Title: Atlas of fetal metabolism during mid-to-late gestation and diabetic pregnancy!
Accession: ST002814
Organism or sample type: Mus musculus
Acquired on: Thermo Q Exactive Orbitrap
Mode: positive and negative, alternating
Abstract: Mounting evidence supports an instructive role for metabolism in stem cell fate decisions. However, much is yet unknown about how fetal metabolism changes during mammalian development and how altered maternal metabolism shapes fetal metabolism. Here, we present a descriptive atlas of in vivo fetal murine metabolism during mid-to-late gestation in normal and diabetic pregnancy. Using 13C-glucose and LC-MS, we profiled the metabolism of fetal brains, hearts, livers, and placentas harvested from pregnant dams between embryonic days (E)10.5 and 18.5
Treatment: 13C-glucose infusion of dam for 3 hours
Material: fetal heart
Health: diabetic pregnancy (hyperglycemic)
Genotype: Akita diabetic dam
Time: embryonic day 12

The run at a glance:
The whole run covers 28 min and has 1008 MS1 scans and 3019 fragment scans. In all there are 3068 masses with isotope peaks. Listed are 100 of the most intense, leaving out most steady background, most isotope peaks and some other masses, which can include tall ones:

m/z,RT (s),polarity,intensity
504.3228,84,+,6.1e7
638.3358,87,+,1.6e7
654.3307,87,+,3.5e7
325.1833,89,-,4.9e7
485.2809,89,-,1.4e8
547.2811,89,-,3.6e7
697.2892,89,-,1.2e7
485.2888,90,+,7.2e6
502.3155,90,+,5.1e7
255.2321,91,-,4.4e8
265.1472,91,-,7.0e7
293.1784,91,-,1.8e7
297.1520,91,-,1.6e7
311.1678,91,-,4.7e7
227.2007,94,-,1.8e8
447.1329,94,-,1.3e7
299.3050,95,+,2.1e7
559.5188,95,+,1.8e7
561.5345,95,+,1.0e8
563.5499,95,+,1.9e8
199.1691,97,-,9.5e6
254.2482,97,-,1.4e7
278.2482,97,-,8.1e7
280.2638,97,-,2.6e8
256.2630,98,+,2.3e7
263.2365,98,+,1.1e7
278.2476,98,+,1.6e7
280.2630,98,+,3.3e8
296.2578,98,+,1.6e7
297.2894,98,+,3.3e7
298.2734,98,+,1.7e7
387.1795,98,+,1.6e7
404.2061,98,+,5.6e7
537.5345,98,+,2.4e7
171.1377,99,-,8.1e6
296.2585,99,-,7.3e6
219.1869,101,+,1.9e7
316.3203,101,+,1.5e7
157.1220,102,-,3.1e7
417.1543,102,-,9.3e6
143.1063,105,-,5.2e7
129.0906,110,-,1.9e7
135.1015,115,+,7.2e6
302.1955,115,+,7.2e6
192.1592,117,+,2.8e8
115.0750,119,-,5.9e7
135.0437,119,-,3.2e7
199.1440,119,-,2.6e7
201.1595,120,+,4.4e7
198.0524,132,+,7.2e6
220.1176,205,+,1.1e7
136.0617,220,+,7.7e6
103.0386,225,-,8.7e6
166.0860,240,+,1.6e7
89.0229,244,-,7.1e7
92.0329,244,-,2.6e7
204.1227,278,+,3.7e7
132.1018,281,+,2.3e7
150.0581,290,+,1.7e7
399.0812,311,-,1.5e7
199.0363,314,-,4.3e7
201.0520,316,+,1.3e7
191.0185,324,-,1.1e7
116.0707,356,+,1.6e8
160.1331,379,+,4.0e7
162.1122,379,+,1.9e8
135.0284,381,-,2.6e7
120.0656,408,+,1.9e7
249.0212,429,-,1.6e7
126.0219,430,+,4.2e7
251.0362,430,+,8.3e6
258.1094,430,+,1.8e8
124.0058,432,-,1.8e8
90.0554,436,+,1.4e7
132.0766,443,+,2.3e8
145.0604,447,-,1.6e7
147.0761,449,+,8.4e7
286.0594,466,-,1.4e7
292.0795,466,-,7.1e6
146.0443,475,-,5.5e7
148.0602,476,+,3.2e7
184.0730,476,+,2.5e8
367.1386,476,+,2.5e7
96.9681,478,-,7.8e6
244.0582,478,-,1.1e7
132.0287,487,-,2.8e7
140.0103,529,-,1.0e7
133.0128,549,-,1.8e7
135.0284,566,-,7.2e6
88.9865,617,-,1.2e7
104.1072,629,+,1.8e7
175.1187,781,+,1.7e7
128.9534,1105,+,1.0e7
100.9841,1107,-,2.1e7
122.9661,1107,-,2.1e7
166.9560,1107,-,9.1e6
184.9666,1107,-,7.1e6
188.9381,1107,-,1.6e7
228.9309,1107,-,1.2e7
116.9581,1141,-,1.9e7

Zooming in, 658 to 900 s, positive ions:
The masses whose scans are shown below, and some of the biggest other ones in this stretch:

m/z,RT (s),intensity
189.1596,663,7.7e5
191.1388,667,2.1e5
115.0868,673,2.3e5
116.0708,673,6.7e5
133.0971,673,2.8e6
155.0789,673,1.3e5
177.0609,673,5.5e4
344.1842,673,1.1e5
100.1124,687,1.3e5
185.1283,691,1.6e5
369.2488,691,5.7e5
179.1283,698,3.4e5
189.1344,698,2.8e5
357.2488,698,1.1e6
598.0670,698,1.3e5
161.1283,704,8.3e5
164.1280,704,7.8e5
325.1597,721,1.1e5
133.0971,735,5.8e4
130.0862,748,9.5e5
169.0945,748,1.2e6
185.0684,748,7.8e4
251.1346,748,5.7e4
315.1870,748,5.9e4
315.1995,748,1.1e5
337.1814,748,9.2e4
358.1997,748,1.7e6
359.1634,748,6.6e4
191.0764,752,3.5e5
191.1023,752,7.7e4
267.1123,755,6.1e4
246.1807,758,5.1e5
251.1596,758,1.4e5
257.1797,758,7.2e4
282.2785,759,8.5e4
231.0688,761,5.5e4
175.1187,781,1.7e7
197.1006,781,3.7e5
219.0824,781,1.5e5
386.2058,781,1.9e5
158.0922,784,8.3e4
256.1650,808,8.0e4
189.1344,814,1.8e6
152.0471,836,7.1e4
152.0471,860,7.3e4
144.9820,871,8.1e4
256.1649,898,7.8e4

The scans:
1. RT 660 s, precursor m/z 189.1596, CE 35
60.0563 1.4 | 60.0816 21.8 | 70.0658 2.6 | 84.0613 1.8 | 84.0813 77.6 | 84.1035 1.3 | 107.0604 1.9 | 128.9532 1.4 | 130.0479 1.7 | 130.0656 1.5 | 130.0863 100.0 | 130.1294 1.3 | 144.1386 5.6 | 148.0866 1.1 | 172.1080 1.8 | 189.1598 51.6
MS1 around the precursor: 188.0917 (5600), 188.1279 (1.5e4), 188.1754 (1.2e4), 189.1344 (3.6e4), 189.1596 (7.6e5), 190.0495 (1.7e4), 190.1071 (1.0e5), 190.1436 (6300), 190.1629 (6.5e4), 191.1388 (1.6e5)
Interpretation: The ion is C9H21N2O2+. Confidence 1.00. Class: Carboxylic acids and derivatives.
Peak formulas, by exact mass: 60.0816 C3H10N+ (C6H11NO2 lost); 84.0813 C5H10N+ (C4H11NO2 lost); 130.0863 C6H12NO2+ (C3H9N lost); 144.1386 C8H18NO+ (CH3NO lost); 189.1598 precursor

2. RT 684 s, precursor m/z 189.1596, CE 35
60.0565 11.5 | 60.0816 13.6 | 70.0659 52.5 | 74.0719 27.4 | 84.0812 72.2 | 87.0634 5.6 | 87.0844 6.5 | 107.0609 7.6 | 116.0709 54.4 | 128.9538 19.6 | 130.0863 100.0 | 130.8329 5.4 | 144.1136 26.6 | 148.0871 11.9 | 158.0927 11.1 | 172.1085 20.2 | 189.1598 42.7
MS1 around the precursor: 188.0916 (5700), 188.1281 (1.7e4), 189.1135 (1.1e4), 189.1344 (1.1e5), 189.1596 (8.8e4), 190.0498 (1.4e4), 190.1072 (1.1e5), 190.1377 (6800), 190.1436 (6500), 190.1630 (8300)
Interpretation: The ion is C9H21N2O2+. Confidence 1.00. Class: Carboxylic acids and derivatives.
Peak formulas, by exact mass: 60.0816 C3H10N+ (C6H11NO2 lost); 70.0659 C4H8N+ (C5H13NO2 lost); 84.0812 C5H10N+ (C4H11NO2 lost); 116.0709 C5H10NO2+ (C4H11N lost); 130.0863 C6H12NO2+ (C3H9N lost); 189.1598 precursor

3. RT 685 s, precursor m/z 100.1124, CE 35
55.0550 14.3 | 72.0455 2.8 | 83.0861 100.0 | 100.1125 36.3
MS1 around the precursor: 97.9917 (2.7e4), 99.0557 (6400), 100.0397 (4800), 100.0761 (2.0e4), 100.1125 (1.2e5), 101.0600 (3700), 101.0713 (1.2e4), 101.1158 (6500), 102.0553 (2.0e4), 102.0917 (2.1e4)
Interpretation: The ion is C6H14N+. Confidence 1.00.
Peak formulas, by exact mass: 55.0550 C4H7+ (C2H7N lost); 83.0861 C6H11+ (NH3 lost); 100.1125 precursor

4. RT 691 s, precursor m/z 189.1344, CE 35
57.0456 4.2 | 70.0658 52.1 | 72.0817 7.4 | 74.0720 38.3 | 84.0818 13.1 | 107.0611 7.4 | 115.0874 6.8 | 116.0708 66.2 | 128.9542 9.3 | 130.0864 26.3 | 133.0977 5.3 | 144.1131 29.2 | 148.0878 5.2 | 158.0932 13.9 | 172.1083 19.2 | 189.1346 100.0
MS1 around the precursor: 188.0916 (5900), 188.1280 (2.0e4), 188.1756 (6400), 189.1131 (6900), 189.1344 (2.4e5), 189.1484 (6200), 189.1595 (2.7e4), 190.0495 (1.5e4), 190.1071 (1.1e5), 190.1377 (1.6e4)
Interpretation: Neutral formula C7H16N4O2 ([M+H]+); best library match Targinine, SMILES CNC(=N)NCCCC(N)C(=O)O. (Organic acids and derivatives / Carboxylic acids and derivatives).
Peak formulas, by exact mass: 57.0456 C2H5N2+ (C5H12N2O2 lost); 70.0658 C4H8N+ (C3H9N3O2 lost); 72.0817 C4H10N+ (C3H7N3O2 lost); 115.0874 C5H11N2O+ (C2H6N2O lost); 116.0708 C5H10NO2+ from *CCCC(N)C(=O)O; 133.0977 C5H13N2O2+ from *NCCCC(N)C(=O)O; 144.1131 C6H14N3O+ (CH3NO lost); 158.0932 C6H12N3O2+ (CH5N lost); 172.1083 C7H14N3O2+ (NH3 lost); 189.1346 precursor

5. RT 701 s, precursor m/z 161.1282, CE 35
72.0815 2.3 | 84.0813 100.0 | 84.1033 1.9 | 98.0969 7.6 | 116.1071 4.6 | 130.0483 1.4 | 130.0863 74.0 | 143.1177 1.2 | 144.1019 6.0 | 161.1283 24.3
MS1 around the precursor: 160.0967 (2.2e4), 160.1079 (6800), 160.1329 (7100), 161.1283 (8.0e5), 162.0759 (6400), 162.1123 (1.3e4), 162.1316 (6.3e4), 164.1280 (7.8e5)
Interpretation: N-Methyllysine, C7H16N2O2, [M+H]+, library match (level 2). SMILES CNCCCCC(N)C(=O)O. Belongs to Organic acids and derivatives / Carboxylic acids and derivatives.
Peak formulas, by exact mass: 84.0813 C5H10N+ (C2H7NO2 lost); 98.0969 C6H12N+ (CH5NO2 lost); 116.1071 C6H14NO+ (CH3NO lost); 130.0863 C6H12NO2+ (CH5N lost); 143.1177 C7H15N2O+ (H2O lost); 144.1019 C7H14NO2+ (NH3 lost); 161.1283 precursor

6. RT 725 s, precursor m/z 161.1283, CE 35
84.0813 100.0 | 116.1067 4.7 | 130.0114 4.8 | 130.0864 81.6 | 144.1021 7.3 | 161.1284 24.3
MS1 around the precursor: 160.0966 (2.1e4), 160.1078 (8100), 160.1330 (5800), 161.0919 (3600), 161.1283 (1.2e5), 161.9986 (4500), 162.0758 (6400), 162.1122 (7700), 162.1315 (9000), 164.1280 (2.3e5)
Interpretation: The ion is C7H17N2O2+. Confidence 1.00. Class: Carboxylic acids and derivatives.
Peak formulas, by exact mass: 84.0813 C5H10N+ (C2H7NO2 lost); 116.1067 C6H14NO+ (CH3NO lost); 130.0864 C6H12NO2+ (CH5N lost); 144.1021 C7H14NO2+ (NH3 lost); 161.1284 precursor

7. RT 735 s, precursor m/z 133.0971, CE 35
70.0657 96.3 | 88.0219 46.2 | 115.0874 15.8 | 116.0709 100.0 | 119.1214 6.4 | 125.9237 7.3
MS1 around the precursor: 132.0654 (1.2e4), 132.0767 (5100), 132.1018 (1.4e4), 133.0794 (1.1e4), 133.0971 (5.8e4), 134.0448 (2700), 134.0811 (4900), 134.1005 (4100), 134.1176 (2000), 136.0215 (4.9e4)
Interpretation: Likely formula C5H12N2O2 ([M+H]+, ion C5H13N2O2+). Confidence 0.95. Class: Carboxylic acids and derivatives.
Candidates for C5H12N2O2 [M+H]+, with the chance of each: Ornithine, NCCCC(N)C(=O)O, p=0.26; something else, p=0.74
Peak formulas, by exact mass: 70.0657 C4H8N+ (CH5NO2 lost); 115.0874 C5H11N2O+ (H2O lost); 116.0709 C5H10NO2+ (NH3 lost)

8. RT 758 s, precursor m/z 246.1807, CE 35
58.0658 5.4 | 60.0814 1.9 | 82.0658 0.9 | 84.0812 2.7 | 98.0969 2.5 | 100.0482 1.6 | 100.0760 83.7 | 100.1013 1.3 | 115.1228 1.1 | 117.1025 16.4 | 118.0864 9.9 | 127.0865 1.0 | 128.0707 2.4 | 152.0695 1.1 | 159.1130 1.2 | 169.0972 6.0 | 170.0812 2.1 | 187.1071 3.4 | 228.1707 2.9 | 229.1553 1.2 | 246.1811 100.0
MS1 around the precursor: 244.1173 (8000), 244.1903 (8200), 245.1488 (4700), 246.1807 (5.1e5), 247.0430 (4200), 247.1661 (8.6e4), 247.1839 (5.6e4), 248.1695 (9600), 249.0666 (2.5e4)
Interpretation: Likely formula C11H24N3O3 ([M]+, ion C11H24N3O3+). Confidence 0.71. Class: Carboxylic acids and derivatives.
Candidates for C11H24N3O3 [M]+, with the chance of each: C[N+](C)(C)CC(=O)NCCCCC(N)C(=O)O, p=0.22; C[N+](C)(C)CC(=O)NC(CCCCN)C(=O)O (in silico), p=0.12; something else, p=0.66
Peak formulas, by exact mass: 58.0658 C3H8N+ (C8H16N2O3 lost); 100.0760 C5H10NO+ (C6H14N2O2 lost); 117.1025 C5H13N2O+ (C6H11NO2 lost); 118.0864 C5H12NO2+ (C6H12N2O lost); 169.0972 C8H13N2O2+; 187.1071 C8H15N2O3+ (C3H9N lost); 246.1811 precursor

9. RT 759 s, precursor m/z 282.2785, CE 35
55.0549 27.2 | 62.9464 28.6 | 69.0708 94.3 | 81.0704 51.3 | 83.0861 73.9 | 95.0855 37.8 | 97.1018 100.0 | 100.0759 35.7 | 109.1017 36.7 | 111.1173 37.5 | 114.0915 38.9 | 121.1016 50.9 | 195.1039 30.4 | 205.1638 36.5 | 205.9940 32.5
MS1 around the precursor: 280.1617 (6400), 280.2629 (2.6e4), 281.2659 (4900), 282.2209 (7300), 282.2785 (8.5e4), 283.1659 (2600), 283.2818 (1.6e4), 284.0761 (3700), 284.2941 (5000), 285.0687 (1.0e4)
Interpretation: The ion is C18H36NO+. Confidence 1.00. Class: Fatty Acyls.
Peak formulas, by exact mass: 55.0549 C4H7+; 69.0708 C5H9+; 81.0704 C6H9+; 83.0861 C6H11+ (C12H25NO lost); 95.0855 C7H11+ (C11H25NO lost); 97.1018 C7H13+ (C11H23NO lost); 100.0759 C5H10NO+ (C13H26 lost); 109.1017 C8H13+ (C10H23NO lost); 111.1173 C8H15+ (C10H21NO lost); 114.0915 C6H12NO+ (C12H24 lost); 121.1016 C9H13+

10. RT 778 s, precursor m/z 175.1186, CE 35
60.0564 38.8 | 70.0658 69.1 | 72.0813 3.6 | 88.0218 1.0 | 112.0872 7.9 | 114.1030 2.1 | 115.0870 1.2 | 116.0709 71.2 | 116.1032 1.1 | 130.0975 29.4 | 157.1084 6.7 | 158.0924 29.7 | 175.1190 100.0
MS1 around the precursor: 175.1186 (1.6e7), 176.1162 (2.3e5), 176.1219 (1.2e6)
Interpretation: Level 2: Arginine | C6H14N4O2 | [M+H]+ | N=C(N)NCCCC(N)C(=O)O. (Organic acids and derivatives / Carboxylic acids and derivatives).
Peak formulas, by exact mass: 70.0658 C4H8N+ (C2H7N3O2 lost); 72.0813 C4H10N+ (C2H5N3O2 lost); 112.0872 C5H10N3+ (CH5NO2 lost); 114.1030 C5H12N3+ (CH3NO2 lost); 115.0870 C5H11N2O+ (CH4N2O lost); 116.0709 C5H10NO2+ from *CCCC(N)C(=O)O; 130.0975 C5H12N3O+ (CH3NO lost); 157.1084 C6H13N4O+ (H2O lost); 158.0924 C6H12N3O2+ (NH3 lost); 175.1190 precursor

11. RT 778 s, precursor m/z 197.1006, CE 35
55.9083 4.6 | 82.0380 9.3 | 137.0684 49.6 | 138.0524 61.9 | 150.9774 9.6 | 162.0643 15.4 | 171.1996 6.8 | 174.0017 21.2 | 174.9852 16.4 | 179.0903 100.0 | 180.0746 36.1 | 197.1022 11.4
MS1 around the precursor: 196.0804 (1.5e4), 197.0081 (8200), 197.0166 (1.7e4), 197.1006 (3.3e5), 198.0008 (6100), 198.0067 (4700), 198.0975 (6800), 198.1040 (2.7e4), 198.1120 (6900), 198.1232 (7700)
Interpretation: Comes out with scan 10, and the two masses fit one molecule, C6H14N4O2, as [M+H]+ there and [M+Na]+ here. Arginine, C6H14N4O2, [M+Na]+, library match (level 2). SMILES C(N)(CCCNC(=N)N)C(=O)O. Class: Organic acids and derivatives > Carboxylic acids and derivatives.
Peak formulas, by exact mass: 137.0684 C5H10N2NaO+ (CH4N2O lost); 138.0524 C5H9NNaO2+ (CH5N3 lost); 179.0903 C6H12N4NaO+ (H2O lost); 180.0746 C6H11N3NaO2+ (NH3 lost); 197.1022 precursor

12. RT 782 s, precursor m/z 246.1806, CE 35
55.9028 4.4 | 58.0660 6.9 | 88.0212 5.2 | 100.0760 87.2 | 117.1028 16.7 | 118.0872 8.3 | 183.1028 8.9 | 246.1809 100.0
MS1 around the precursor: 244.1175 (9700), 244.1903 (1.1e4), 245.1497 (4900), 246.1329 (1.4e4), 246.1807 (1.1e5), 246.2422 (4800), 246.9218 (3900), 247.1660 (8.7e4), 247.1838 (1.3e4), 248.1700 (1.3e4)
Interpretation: The ion is C11H24N3O3+. Confidence 1.00. Class: Carboxylic acids and derivatives.
Candidates for C11H24N3O3 [M]+, with the chance of each: C[N+](C)(C)CC(=O)NCCCCC(N)C(=O)O, p=0.22; C[N+](C)(C)CC(=O)NC(CCCCN)C(=O)O (in silico), p=0.12; something else, p=0.66
Peak formulas, by exact mass: 58.0660 C3H8N+ (C8H16N2O3 lost); 100.0760 C5H10NO+ (C6H14N2O2 lost); 117.1028 C5H13N2O+ (C6H11NO2 lost); 118.0872 C5H12NO2+ (C6H12N2O lost); 246.1809 precursor

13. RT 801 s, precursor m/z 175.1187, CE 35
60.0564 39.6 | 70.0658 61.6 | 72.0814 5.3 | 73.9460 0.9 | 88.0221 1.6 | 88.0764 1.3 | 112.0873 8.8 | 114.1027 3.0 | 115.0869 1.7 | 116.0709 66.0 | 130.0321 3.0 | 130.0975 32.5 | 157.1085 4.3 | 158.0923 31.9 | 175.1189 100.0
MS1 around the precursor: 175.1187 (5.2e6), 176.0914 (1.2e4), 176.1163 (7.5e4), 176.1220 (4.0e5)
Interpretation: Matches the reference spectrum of Arginine. Formula C6H14N4O2, ion [M+H]+, structure N=C(N)NCCCC(N)C(=O)O. No standard was run, so an isomer is possible. Belongs to Carboxylic acids and derivatives.
Peak formulas, by exact mass: 70.0658 C4H8N+ (C2H7N3O2 lost); 72.0814 C4H10N+ (C2H5N3O2 lost); 112.0873 C5H10N3+ (CH5NO2 lost); 114.1027 C5H12N3+ (CH3NO2 lost); 115.0869 C5H11N2O+ (CH4N2O lost); 116.0709 C5H10NO2+ from *CCCC(N)C(=O)O; 130.0975 C5H12N3O+ (CH3NO lost); 157.1085 C6H13N4O+ (H2O lost); 158.0923 C6H12N3O2+ (NH3 lost); 175.1189 precursor

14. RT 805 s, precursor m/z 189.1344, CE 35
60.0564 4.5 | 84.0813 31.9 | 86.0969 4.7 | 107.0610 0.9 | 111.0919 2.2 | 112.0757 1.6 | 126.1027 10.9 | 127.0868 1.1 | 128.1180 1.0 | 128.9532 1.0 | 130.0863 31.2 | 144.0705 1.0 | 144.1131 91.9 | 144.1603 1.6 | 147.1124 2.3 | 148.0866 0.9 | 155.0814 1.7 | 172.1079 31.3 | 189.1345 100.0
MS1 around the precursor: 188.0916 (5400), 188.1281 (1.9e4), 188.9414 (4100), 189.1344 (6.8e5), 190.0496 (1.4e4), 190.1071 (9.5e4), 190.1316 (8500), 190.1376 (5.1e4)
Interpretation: Homoarginine, C7H16N4O2, [M+H]+, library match (level 2). SMILES N=C(N)NCCCCC(N)C(=O)O.
Peak formulas, by exact mass: 84.0813 C5H10N+ (C2H7N3O2 lost); 86.0969 C5H12N+ (C2H5N3O2 lost); 111.0919 C6H11N2+ (CH6N2O2 lost); 112.0757 C6H10NO+ (CH7N3O lost); 126.1027 C6H12N3+ (CH5NO2 lost); 127.0868 C6H11N2O+ (CH6N2O lost); 128.1180 C6H14N3+ (CH3NO2 lost); 130.0863 C6H12NO2+ from *CCCCC(N)C(=O)O; 144.1131 C6H14N3O+ (CH3NO lost); 147.1124 C6H15N2O2+ (CH2N2 lost); 172.1079 C7H14N3O2+ (NH3 lost); 189.1345 precursor

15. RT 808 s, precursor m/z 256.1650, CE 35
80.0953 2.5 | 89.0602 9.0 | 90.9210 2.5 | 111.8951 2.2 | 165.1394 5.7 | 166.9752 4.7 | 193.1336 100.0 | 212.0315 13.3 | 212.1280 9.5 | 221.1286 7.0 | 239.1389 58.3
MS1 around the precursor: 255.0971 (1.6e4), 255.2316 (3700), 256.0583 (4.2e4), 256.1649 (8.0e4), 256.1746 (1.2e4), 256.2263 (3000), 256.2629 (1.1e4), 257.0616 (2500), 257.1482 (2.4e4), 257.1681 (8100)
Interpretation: Likely formula C12H18N2O3 ([M+NH4]+, ion C12H22N3O3+). Confidence 0.94.
Peak formulas, by exact mass: 165.1394 C10H17N2+ (C2H5NO3 lost); 193.1336 C11H17N2O+ (CH5NO2 lost); 212.1280 C11H18NO3+ (CH4N2 lost); 221.1286 C12H17N2O2+ (H2O + NH3 lost); 239.1389 C12H19N2O3+ (NH3 lost)

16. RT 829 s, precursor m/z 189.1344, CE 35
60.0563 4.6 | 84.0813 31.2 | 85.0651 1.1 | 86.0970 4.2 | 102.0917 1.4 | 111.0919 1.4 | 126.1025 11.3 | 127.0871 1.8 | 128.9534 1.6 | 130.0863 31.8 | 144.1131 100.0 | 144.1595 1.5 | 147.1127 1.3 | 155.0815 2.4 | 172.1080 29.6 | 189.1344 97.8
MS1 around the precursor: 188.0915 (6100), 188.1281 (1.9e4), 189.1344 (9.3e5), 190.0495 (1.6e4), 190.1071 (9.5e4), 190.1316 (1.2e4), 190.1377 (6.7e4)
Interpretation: C7H16N4O2, seen as [M+H]+. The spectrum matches Homoarginine, N=C(N)NCCCCC(N)C(=O)O (MSI level 2). Compound class: Carboxylic acids and derivatives.
Peak formulas, by exact mass: 84.0813 C5H10N+ (C2H7N3O2 lost); 85.0651 C5H9O+ (C2H8N4O lost); 86.0970 C5H12N+ (C2H5N3O2 lost); 102.0917 C5H12NO+ (C2H5N3O lost); 111.0919 C6H11N2+ (CH6N2O2 lost); 126.1025 C6H12N3+ (CH5NO2 lost); 127.0871 C6H11N2O+ (CH6N2O lost); 130.0863 C6H12NO2+ from *CCCCC(N)C(=O)O; 144.1131 C6H14N3O+ (CH3NO lost); 147.1127 C6H15N2O2+ (CH2N2 lost); 172.1080 C7H14N3O2+ (NH3 lost); 189.1344 precursor

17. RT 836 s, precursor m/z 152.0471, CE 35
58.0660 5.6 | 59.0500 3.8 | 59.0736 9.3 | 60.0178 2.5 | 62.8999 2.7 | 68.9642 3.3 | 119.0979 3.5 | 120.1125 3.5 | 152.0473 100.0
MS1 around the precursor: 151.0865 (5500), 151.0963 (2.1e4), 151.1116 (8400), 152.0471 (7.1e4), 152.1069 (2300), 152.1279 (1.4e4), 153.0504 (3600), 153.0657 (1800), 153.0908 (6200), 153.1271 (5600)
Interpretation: The ion is C6H11KNO+. This ion alone may not settle the call. Confidence 0.94.
Peak formulas, by exact mass: 58.0660 C3H8N+ (C3H3KO lost); 59.0500 C3H7O+ (C3H4KN lost); 152.0473 precursor

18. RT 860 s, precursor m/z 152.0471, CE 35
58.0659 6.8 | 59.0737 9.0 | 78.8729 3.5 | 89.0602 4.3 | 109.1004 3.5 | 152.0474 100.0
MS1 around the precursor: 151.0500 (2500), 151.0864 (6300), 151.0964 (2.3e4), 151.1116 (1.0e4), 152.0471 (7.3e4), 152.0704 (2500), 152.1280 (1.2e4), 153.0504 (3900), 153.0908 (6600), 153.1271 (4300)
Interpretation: The ion is C6H11KNO+. This ion alone may not settle the call. Confidence 0.94.
Peak formulas, by exact mass: 58.0659 C3H8N+ (C3H3KO lost); 152.0474 precursor

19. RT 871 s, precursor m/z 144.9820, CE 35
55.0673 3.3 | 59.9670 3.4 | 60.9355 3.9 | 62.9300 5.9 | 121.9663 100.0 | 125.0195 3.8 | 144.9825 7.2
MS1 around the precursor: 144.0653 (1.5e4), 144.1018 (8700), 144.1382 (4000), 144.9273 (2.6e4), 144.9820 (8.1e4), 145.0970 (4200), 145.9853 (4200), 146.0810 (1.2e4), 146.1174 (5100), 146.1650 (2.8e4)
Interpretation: Reads as inorganic or metal-containing ion. Confidence 0.65.

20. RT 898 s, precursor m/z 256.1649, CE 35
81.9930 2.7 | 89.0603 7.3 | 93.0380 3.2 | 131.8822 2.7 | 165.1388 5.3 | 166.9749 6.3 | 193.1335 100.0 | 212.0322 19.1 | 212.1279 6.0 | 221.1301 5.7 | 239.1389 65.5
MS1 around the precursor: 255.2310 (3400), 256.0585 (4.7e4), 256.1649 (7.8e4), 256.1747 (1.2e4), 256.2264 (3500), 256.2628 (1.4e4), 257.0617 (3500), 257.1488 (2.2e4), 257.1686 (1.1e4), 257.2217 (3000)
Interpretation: Likely formula C12H18N2O3 ([M+NH4]+, ion C12H22N3O3+). Confidence 0.94.
Peak formulas, by exact mass: 165.1388 C10H17N2+ (C2H5NO3 lost); 193.1335 C11H17N2O+ (CH5NO2 lost); 212.1279 C11H18NO3+ (CH4N2 lost); 221.1301 C12H17N2O2+ (H2O + NH3 lost); 239.1389 C12H19N2O3+ (NH3 lost)

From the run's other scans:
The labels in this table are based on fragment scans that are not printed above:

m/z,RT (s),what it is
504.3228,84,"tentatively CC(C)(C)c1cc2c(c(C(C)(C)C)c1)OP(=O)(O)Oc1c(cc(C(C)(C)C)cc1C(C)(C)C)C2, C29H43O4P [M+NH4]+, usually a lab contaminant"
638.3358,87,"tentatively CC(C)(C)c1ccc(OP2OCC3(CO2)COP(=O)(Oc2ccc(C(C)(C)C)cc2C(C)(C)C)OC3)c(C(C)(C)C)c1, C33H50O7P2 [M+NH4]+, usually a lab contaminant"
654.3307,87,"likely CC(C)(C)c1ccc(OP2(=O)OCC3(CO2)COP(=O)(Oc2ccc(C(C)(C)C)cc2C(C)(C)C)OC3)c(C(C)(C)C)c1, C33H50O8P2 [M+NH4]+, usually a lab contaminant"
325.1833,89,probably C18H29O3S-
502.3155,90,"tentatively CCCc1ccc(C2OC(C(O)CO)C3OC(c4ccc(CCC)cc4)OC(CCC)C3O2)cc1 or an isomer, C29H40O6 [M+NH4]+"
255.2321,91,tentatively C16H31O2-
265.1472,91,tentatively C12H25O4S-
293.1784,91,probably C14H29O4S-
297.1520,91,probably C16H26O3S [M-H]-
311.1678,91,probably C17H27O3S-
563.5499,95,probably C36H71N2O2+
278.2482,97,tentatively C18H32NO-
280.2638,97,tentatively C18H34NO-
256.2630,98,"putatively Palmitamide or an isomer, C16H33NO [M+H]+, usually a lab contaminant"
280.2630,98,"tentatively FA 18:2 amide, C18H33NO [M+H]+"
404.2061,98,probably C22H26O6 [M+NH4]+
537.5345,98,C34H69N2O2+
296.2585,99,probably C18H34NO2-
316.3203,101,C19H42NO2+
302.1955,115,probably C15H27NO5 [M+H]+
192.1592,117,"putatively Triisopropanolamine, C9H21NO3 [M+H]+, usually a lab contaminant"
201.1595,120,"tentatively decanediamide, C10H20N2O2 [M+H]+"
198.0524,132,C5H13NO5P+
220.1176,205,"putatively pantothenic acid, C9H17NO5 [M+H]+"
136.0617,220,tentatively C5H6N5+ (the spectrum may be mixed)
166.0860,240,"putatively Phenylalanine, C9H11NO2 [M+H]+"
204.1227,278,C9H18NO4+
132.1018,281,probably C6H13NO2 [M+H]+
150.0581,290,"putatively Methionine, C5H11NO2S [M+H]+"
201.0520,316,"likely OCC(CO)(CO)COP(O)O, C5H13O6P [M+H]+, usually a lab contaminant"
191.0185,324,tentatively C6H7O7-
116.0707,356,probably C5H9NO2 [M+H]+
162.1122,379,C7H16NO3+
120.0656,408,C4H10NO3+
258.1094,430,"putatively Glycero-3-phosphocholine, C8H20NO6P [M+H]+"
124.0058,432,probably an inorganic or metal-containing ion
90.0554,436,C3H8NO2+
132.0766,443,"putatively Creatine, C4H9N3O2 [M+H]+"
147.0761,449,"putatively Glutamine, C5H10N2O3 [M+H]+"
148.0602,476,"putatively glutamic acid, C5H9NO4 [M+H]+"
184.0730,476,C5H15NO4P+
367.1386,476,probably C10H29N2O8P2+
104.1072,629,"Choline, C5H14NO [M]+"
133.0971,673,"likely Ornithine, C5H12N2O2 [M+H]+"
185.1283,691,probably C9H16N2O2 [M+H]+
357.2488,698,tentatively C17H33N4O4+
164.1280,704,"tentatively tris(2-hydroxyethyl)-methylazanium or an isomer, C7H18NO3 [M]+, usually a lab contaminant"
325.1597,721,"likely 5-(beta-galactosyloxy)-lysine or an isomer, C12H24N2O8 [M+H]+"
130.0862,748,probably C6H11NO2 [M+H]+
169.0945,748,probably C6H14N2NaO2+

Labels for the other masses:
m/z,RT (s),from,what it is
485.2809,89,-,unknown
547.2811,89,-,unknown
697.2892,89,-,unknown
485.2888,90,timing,probably [M+H]+ of the molecule that gives 502.3155 (C29H40O6)
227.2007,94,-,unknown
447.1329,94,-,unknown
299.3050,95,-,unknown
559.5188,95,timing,probably [2M+H]+ of the molecule that gives 280.2630 (tentatively FA 18:2 amide)
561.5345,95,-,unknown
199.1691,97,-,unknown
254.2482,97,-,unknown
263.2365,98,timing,probably [M+H-NH3]+ of the molecule that gives 280.2630 (tentatively FA 18:2 amide)
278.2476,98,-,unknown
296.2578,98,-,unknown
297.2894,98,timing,probably [M+NH4]+ of the molecule that gives 280.2630 (tentatively FA 18:2 amide)
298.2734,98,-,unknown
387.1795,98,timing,probably [M+H]+ of the molecule that gives 404.2061 (C22H26O6)
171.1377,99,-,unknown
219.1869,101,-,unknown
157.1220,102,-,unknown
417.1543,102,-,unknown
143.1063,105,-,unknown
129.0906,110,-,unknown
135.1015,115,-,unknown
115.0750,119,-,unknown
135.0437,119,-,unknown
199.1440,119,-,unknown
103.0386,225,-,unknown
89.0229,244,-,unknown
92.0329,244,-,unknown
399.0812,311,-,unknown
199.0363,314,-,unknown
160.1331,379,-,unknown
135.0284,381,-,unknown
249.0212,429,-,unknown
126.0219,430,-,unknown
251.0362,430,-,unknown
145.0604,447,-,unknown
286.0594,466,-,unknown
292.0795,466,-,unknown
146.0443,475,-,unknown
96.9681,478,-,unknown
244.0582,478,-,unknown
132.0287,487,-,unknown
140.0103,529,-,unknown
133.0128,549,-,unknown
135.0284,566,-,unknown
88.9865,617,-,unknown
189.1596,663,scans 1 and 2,C9H21N2O2+
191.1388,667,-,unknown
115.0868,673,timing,probably [M+H-H2O]+ of the molecule that gives 133.0971 (likely Ornithine)
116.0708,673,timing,probably [M+H-NH3]+ of the molecule that gives 133.0971 (likely Ornithine)
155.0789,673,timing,probably [M+Na]+ of the molecule that gives 133.0971 (likely Ornithine)
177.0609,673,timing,probably [M+2Na-H]+ of the molecule that gives 133.0971 (likely Ornithine)
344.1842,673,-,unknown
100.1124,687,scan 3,C6H14N+
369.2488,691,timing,probably [2M+H]+ of the molecule that gives 185.1283 (C9H16N2O2)
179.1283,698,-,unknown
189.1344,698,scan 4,"putatively Targinine, C7H16N4O2 [M+H]+"
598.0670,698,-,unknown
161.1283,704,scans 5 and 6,"putatively N-Methyllysine, C7H16N2O2 [M+H]+"
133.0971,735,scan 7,probably C5H12N2O2 [M+H]+
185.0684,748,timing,probably [M+K]+ of the molecule that gives 169.0945 (C6H14N2O2)
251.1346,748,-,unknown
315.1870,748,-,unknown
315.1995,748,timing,probably [2M+Na]+ of the molecule that gives 169.0945 (C6H14N2O2)
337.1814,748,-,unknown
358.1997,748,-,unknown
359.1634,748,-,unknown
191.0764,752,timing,probably [M+2Na-H]+ of the molecule that gives 169.0945 (C6H14N2O2)
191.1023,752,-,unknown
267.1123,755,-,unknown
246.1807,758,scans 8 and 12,probably C11H24N3O3 [M]+
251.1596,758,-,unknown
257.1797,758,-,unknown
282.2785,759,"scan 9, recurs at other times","C18H36NO+ (perhaps background, or a peak's tail)"
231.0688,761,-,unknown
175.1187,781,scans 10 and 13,"putatively Arginine, C6H14N4O2 [M+H]+"
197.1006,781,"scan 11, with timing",probably [M+Na]+ of the molecule that gives 175.1187 (putatively Arginine)
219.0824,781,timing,probably [M+2Na-H]+ of the molecule that gives 175.1187 (putatively Arginine)
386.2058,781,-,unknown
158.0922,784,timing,probably [M+H-NH3]+ of the molecule that gives 175.1187 (putatively Arginine)
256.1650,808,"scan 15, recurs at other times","probably C12H18N2O3 [M+NH4]+ (perhaps background, or a peak's tail)"
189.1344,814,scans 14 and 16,"putatively Homoarginine, C7H16N4O2 [M+H]+"
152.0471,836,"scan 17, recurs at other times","probably C6H11KNO+ (perhaps background, or a peak's tail)"
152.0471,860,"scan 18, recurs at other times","probably C6H11KNO+ (perhaps background, or a peak's tail)"
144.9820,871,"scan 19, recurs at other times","probably an inorganic or metal-containing ion (perhaps background, or a peak's tail)"
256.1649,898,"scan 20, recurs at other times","probably C12H18N2O3 [M+NH4]+ (perhaps background, or a peak's tail)"
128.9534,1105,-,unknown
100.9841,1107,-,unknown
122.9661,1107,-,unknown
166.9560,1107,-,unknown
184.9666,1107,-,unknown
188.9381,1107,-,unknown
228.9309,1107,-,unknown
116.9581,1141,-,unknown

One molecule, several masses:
- At 90 s, 2 masses probably come from one molecule, tentatively CCCc1ccc(C2OC(C(O)CO)C3OC(c4ccc(CCC)cc4)OC(CCC)C3O2)cc1 or an isomer (C29H40O6): 502.3155 [M+NH4]+ and 485.2888 [M+H]+.
- At 98 s, 4 masses probably come from one molecule, tentatively FA 18:2 amide (C18H33NO): 280.2630 [M+H]+, 297.2894 [M+NH4]+, 559.5188 [2M+H]+ and 263.2365 [M+H-NH3]+.
- At 98 s, 2 masses probably come from one molecule, C22H26O6: 404.2061 [M+NH4]+ and 387.1795 [M+H]+.
- At 673 s, 5 masses probably come from one molecule, likely Ornithine (C5H12N2O2): 133.0971 [M+H]+, 155.0789 [M+Na]+, 115.0868 [M+H-H2O]+, 177.0609 [M+2Na-H]+ and 116.0708 [M+H-NH3]+.
- At 691 s, 2 masses probably come from one molecule, C9H16N2O2: 185.1283 [M+H]+ and 369.2488 [2M+H]+.
- At 748 s, 4 masses probably come from one molecule, C6H14N2O2: 169.0945 [M+Na]+, 185.0684 [M+K]+, 191.0764 [M+2Na-H]+ and 315.1995 [2M+Na]+.
- At 781 s, 4 masses probably come from one molecule, putatively Arginine (C6H14N4O2): 175.1187 [M+H]+, 197.1006 [M+Na]+, 219.0824 [M+2Na-H]+ and 158.0922 [M+H-NH3]+.